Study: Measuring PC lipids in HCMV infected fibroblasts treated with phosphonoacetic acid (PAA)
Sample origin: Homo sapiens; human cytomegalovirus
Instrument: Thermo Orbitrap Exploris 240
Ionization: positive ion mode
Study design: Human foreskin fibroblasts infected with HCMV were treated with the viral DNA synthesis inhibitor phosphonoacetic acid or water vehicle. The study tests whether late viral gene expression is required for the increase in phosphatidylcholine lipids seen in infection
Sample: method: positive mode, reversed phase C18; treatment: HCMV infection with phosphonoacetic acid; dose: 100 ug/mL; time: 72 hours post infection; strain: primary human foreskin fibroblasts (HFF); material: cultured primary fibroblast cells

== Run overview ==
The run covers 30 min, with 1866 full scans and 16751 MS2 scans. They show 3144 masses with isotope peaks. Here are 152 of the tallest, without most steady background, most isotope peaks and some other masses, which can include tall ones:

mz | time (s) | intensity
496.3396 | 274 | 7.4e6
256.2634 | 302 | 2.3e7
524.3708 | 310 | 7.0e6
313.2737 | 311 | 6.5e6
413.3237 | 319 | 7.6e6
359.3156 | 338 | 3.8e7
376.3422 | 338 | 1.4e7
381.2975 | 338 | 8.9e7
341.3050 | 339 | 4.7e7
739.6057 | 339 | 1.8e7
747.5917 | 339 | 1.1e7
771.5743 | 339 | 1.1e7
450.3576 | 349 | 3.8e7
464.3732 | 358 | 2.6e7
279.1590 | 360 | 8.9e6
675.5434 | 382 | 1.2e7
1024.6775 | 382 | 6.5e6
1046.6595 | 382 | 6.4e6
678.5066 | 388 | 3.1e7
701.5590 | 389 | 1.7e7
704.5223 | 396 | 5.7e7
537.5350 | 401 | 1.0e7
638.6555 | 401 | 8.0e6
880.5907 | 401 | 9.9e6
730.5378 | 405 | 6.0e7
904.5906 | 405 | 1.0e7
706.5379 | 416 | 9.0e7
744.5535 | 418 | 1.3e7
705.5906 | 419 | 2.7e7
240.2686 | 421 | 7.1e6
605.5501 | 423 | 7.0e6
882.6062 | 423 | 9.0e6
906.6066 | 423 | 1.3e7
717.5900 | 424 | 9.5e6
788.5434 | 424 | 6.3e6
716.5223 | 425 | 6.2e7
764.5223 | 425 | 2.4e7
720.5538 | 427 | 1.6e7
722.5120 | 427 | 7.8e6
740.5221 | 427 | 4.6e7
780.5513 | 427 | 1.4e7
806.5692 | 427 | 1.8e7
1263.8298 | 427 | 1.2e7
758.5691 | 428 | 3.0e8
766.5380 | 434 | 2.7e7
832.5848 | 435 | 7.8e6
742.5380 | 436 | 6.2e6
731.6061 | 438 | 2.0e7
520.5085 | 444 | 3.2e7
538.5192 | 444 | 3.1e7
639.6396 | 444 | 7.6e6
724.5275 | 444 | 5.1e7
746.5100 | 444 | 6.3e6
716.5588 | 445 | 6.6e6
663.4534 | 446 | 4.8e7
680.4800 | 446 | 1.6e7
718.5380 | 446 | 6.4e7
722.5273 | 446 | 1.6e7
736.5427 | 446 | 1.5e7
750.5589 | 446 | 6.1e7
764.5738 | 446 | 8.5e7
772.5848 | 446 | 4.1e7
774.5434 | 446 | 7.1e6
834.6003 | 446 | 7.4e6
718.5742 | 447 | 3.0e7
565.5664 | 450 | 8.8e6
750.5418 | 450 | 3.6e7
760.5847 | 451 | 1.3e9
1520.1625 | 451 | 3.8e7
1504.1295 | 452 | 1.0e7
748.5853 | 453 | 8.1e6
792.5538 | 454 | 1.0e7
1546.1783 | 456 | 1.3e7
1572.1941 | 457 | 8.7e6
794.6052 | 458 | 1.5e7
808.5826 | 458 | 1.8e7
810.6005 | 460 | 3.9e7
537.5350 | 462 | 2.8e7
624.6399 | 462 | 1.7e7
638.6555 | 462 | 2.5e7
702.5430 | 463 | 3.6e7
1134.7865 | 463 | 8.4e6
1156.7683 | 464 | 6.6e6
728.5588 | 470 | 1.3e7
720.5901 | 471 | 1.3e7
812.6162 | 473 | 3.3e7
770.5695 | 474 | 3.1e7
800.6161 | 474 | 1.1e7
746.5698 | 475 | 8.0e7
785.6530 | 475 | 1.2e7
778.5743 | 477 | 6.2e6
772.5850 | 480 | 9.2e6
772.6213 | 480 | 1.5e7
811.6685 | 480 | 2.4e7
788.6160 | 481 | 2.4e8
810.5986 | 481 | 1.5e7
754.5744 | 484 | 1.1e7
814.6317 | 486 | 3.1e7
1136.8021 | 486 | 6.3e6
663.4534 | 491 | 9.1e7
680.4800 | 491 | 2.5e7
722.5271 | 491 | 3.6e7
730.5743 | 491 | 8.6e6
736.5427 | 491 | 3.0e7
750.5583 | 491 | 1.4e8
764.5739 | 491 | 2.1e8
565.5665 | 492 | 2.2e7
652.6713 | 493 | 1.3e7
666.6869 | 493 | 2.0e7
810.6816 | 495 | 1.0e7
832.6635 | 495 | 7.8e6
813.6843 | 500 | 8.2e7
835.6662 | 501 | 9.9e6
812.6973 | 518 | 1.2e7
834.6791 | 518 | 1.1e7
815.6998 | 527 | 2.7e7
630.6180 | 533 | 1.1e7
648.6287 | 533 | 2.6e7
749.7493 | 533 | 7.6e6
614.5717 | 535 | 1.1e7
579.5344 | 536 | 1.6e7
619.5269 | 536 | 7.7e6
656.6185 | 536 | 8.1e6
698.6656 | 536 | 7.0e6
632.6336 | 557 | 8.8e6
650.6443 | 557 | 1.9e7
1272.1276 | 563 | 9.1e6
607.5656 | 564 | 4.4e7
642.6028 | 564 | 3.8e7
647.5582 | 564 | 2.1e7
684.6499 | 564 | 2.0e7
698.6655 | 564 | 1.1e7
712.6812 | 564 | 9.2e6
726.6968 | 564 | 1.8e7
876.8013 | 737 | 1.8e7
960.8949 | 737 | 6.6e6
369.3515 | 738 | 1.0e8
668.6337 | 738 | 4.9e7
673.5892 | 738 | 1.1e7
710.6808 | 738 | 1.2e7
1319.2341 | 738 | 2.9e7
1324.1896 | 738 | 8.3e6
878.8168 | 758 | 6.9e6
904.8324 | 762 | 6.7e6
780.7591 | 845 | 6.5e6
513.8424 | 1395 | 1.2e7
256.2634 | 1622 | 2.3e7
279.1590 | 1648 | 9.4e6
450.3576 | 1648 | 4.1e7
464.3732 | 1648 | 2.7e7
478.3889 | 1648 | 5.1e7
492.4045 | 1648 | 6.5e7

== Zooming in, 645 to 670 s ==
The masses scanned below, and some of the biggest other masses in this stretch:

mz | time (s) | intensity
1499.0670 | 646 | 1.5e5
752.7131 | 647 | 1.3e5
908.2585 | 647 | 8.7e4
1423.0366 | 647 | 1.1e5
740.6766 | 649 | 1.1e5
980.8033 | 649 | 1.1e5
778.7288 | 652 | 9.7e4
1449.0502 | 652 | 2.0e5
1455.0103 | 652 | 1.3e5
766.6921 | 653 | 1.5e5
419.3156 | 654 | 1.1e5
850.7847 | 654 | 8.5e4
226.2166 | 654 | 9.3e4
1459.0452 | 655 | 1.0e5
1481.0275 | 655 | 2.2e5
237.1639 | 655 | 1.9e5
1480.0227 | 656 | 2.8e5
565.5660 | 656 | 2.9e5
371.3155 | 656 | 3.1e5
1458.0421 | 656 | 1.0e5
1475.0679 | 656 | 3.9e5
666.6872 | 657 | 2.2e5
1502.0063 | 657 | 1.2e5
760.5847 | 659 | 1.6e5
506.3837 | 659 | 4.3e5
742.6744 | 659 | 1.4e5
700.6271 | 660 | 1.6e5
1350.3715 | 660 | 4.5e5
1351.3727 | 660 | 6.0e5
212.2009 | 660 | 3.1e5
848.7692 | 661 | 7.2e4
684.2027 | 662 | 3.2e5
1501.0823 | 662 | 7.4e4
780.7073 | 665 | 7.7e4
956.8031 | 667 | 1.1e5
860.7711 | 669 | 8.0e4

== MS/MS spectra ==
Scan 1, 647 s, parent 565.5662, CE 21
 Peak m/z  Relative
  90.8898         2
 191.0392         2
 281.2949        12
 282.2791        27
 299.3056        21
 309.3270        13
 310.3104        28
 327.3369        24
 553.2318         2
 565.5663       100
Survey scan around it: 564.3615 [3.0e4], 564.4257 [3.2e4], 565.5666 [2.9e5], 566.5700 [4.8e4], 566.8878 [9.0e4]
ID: [M+H]+ of C36H72N2O2; probably N-[2-(hexadecanoylamino)ethyl]octadecanamide, CCCCCCCCCCCCCCCCCC(=O)NCCNC(=O)CCCCCCCCCCCCCCC or a near isomer. Class: Fatty Acyls.
Assigned peaks: m/z 281.2949 C18H37N2+; m/z 282.2791 C18H36NO+; m/z 299.3056 C18H39N2O+; m/z 309.3270 C20H41N2+; m/z 310.3104 C20H40NO+; m/z 327.3369 C20H43N2O+; m/z 565.5663 C36H73N2O2+ precursor

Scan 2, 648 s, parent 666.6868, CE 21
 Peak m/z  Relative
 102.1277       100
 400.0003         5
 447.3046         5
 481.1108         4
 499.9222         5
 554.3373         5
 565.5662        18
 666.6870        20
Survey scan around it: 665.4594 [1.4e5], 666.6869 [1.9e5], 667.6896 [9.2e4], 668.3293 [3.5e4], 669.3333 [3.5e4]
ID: Candidate ion formulas, none certain: C42H88N3O2+ 0.16. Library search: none.

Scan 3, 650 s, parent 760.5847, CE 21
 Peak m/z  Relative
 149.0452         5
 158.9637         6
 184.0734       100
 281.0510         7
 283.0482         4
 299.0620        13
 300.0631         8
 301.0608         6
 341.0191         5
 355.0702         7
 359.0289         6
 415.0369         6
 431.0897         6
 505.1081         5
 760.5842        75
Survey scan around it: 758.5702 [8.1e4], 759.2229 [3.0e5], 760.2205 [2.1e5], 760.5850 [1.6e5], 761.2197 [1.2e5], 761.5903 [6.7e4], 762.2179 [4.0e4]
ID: Probably PC 34:1, C42H82NO8P, as [M+H]+. The spectrum may be mixed.
Assigned peaks: m/z 149.0452 C5H9O5+; m/z 184.0734 C5H15NO4P+; m/z 760.5842 C42H83NO8P+ precursor

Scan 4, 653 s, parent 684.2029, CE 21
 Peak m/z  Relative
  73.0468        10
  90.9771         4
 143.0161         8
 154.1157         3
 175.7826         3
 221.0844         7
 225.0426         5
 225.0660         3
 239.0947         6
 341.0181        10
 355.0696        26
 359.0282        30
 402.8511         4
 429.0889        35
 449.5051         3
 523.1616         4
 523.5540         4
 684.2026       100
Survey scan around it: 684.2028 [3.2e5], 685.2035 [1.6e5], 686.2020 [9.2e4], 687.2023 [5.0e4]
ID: Reads as siloxane background ion.

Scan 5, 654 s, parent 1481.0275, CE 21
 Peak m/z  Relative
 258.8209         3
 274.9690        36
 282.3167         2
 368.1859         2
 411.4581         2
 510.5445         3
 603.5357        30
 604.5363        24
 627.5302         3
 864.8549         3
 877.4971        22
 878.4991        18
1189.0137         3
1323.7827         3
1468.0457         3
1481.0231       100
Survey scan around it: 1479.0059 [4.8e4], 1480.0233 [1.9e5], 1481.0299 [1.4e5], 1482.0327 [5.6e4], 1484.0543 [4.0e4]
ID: Best ion formula, uncertain: C81H150NaO17P2+. The selected precursor is its M+1 isotope peak.

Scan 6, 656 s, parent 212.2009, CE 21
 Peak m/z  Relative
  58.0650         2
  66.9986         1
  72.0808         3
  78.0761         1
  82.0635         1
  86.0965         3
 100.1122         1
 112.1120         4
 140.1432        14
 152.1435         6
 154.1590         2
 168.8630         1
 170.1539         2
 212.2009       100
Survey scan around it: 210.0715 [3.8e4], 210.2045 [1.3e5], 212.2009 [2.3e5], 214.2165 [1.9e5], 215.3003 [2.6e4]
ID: Ion formula C13H26NO+; adduct and structure open.
Assigned peaks: m/z 58.0650 C3H8N+; m/z 72.0808 C4H10N+; m/z 86.0965 C5H12N+; m/z 100.1122 C6H14N+; m/z 112.1120 C7H14N+; m/z 140.1432 C9H18N+ loss of C4H8O; m/z 152.1435 C10H18N+ loss of C3H8O; m/z 154.1590 C10H20N+ loss of C3H6O; m/z 170.1539 C10H20NO+ loss of C3H6; m/z 212.2009 C13H26NO+ precursor

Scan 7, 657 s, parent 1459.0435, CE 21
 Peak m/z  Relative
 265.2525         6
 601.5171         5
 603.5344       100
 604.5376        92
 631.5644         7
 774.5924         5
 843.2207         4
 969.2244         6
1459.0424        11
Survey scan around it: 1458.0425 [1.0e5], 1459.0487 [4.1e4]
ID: Best ion formula, uncertain: C81H151O17P2+. The selected precursor is its M+1 isotope peak.

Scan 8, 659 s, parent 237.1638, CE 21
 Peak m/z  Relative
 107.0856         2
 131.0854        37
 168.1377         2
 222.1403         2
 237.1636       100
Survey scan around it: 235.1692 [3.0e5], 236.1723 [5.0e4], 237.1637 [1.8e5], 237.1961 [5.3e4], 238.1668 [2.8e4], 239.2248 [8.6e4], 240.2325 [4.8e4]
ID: Ion formula C18H21+; adduct and structure open.
Assigned peaks: m/z 107.0856 C8H11+; m/z 131.0854 C10H11+; m/z 237.1636 C18H21+ precursor

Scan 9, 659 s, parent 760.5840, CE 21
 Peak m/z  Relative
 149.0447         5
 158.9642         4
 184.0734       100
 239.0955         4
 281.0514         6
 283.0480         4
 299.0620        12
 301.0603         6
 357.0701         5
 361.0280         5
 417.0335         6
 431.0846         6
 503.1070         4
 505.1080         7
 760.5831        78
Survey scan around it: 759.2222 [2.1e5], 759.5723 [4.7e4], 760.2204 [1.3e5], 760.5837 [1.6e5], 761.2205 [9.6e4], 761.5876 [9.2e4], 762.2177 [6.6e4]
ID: Ion C42H83NO8P+, likely [M+H]+ of C42H82NO8P; structure open. Class: Glycerophospholipids.
Assigned peaks: m/z 149.0447 C5H9O5+; m/z 184.0734 C5H15NO4P+; m/z 760.5831 C42H83NO8P+ precursor

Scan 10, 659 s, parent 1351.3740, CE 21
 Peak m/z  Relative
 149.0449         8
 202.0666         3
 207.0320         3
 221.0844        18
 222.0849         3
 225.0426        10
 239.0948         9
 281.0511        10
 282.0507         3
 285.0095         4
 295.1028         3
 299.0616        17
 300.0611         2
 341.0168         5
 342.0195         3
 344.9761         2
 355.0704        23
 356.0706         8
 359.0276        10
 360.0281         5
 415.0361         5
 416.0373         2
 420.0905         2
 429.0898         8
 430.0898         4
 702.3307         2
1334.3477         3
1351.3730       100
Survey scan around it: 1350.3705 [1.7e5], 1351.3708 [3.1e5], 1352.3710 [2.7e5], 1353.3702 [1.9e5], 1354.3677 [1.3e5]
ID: Mass differences fit NH3 to 1334.3477. No confident formula. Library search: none.

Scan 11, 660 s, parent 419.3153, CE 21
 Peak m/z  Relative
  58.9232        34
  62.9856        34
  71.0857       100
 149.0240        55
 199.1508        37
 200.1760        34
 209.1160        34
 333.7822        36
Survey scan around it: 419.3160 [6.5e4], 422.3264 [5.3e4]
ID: Best ion formula, uncertain: C26H43O4+.

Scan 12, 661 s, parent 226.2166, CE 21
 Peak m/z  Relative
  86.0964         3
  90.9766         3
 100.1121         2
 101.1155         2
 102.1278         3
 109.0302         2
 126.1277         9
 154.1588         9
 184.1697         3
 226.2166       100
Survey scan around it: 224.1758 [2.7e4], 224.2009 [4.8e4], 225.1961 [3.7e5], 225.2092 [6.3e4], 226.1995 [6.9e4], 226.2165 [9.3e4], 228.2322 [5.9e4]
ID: Best ion formula, uncertain: C14H28NO+.
Assigned peaks: m/z 86.0964 C5H12N+; m/z 100.1121 C6H14N+; m/z 102.1278 C6H16N+; m/z 126.1277 C8H16N+; m/z 154.1588 C10H20N+ loss of C4H8O; m/z 184.1697 C11H22NO+ loss of C3H6; m/z 226.2166 C14H28NO+ precursor

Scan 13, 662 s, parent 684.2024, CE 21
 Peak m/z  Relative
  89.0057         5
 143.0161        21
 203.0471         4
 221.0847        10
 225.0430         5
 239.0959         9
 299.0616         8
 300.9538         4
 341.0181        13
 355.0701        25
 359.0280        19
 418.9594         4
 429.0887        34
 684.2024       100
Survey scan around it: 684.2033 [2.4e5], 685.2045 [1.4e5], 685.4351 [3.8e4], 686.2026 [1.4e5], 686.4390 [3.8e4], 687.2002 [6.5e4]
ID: Reads as siloxane background ion.

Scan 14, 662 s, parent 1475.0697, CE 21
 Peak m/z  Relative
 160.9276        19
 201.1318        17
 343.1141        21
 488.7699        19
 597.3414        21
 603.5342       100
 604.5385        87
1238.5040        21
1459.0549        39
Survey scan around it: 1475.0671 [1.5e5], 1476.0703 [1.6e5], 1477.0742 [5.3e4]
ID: Ion formula C81H154NO17P2+; adduct and structure open. A better scan would help confirm this. Some main peaks are unassigned, so the spectrum may be mixed.

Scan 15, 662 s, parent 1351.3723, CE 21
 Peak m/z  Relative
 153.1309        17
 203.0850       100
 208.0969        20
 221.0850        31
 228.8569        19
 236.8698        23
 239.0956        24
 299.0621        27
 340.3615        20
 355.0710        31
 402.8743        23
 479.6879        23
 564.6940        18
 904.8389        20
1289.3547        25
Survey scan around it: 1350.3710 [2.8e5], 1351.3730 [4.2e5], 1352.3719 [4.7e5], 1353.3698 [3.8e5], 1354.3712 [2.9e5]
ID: Reads as siloxane background ion. A better scan would help confirm this.

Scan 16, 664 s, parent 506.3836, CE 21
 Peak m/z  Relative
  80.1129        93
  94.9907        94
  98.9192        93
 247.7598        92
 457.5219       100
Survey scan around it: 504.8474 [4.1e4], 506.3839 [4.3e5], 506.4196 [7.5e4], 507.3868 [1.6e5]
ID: Best ion formula, uncertain: C30H52NO5+. A better scan would help confirm this. Some main peaks are unassigned, so the spectrum may be mixed.

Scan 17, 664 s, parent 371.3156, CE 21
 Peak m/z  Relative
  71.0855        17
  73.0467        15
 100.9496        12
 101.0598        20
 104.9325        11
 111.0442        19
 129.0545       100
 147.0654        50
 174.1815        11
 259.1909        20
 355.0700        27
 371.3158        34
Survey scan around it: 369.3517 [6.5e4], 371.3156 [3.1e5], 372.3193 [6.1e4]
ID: [M+H]+ of C22H42O4. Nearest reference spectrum Di(2-ethylhexyl) adipate, CCCCC(CC)COC(=O)CCCCC(=O)OCC(CC)CCCC; the fit is partial, so an isomer is as likely. Belongs to Fatty Acyls.
Assigned peaks: m/z 71.0855 C5H11+; m/z 101.0598 C5H9O2+; m/z 111.0442 C6H7O2+; m/z 129.0545 C6H9O3+; m/z 147.0654 C6H11O4+; m/z 259.1909 C14H27O4+; m/z 371.3158 C22H43O4+ precursor

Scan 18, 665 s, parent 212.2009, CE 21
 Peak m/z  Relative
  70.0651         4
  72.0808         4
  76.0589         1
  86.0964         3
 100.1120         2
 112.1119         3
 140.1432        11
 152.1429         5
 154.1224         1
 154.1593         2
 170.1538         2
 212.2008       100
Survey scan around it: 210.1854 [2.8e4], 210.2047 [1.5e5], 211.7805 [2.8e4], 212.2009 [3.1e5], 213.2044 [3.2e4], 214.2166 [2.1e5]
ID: Ion formula C13H26NO+; adduct and structure open.
Assigned peaks: m/z 70.0651 C4H8N+; m/z 72.0808 C4H10N+; m/z 86.0964 C5H12N+; m/z 100.1120 C6H14N+; m/z 112.1119 C7H14N+; m/z 140.1432 C9H18N+ loss of C4H8O; m/z 152.1429 C10H18N+ loss of C3H8O; m/z 154.1224 C9H16NO+ loss of C4H10; m/z 154.1593 C10H20N+ loss of C3H6O; m/z 170.1538 C10H20NO+ loss of C3H6; m/z 212.2008 C13H26NO+ precursor

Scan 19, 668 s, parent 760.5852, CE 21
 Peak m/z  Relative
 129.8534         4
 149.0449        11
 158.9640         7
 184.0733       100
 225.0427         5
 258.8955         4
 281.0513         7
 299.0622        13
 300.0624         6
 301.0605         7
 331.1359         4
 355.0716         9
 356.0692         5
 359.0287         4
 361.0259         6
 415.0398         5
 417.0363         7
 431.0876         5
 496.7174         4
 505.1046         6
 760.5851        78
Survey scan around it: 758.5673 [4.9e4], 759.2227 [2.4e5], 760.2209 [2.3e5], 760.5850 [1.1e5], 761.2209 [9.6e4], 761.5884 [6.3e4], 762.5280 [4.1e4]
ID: Ion C42H83NO8P+, likely [M+H]+ of C42H82NO8P; structure open. Class: Glycerophospholipids.
Assigned peaks: m/z 149.0449 C5H9O5+; m/z 184.0733 C5H15NO4P+; m/z 760.5851 C42H83NO8P+ precursor

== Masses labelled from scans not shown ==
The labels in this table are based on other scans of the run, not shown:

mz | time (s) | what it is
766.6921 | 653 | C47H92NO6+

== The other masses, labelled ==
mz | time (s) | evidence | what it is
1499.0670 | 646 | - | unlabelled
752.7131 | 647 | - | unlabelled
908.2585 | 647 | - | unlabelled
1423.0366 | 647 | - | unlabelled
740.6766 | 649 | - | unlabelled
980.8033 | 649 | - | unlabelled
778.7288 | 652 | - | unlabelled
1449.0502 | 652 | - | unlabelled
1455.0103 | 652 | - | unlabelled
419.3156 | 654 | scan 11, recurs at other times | tentatively C26H43O4+ (perhaps background, or a peak's tail)
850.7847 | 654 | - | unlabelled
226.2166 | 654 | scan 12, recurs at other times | tentatively C14H28NO+ (perhaps background, or a peak's tail)
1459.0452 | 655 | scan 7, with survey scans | probably an isotope peak of 1458.0421
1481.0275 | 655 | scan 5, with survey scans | probably an isotope peak of 1480.0227
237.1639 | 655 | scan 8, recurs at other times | C18H21+ (perhaps background, or a peak's tail)
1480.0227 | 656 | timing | probably [M+Na]+ of the molecule that gives 1475.0679 (C81H150O17P2)
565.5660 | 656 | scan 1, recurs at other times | likely N-[2-(hexadecanoylamino)ethyl]octadecanamide or an isomer, C36H72N2O2 [M+H]+, usually a lab contaminant (perhaps background, or a peak's tail)
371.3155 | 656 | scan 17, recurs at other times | tentatively Di(2-ethylhexyl) adipate or an isomer, C22H42O4 [M+H]+, usually a lab contaminant (perhaps background, or a peak's tail)
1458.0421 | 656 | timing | probably [M+H]+ of the molecule that gives 1475.0679 (C81H150O17P2)
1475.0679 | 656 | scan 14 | probably C81H154NO17P2+ (the spectrum may be mixed), which with 1458.0421, 1480.0227 and 1502.0063 fits [M+NH4]+ of C81H150O17P2
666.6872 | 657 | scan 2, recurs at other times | unlabelled (perhaps background, or a peak's tail)
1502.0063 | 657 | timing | probably [M+2Na-H]+ of the molecule that gives 1475.0679 (C81H150O17P2)
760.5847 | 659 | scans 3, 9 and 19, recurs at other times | likely PC 34:1, C42H82NO8P [M+H]+ (the spectrum may be mixed) (perhaps background, or a peak's tail)
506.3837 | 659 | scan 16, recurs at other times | tentatively C30H52NO5+ (the spectrum may be mixed) (perhaps background, or a peak's tail)
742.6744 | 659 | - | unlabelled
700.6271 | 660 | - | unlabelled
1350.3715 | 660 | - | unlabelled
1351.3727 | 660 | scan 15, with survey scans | probably an isotope peak of 1350.3715
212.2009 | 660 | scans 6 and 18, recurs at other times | C13H26NO+ (perhaps background, or a peak's tail)
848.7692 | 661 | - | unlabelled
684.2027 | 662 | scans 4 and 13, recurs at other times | probably a siloxane background ion (perhaps background, or a peak's tail)
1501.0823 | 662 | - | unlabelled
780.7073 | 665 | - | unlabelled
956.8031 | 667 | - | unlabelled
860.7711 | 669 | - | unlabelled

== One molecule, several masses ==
- At 656 s, 4 masses probably come from one molecule, C81H150O17P2: 1475.0679 [M+NH4]+, 1458.0421 [M+H]+, 1480.0227 [M+Na]+ and 1502.0063 [M+2Na-H]+.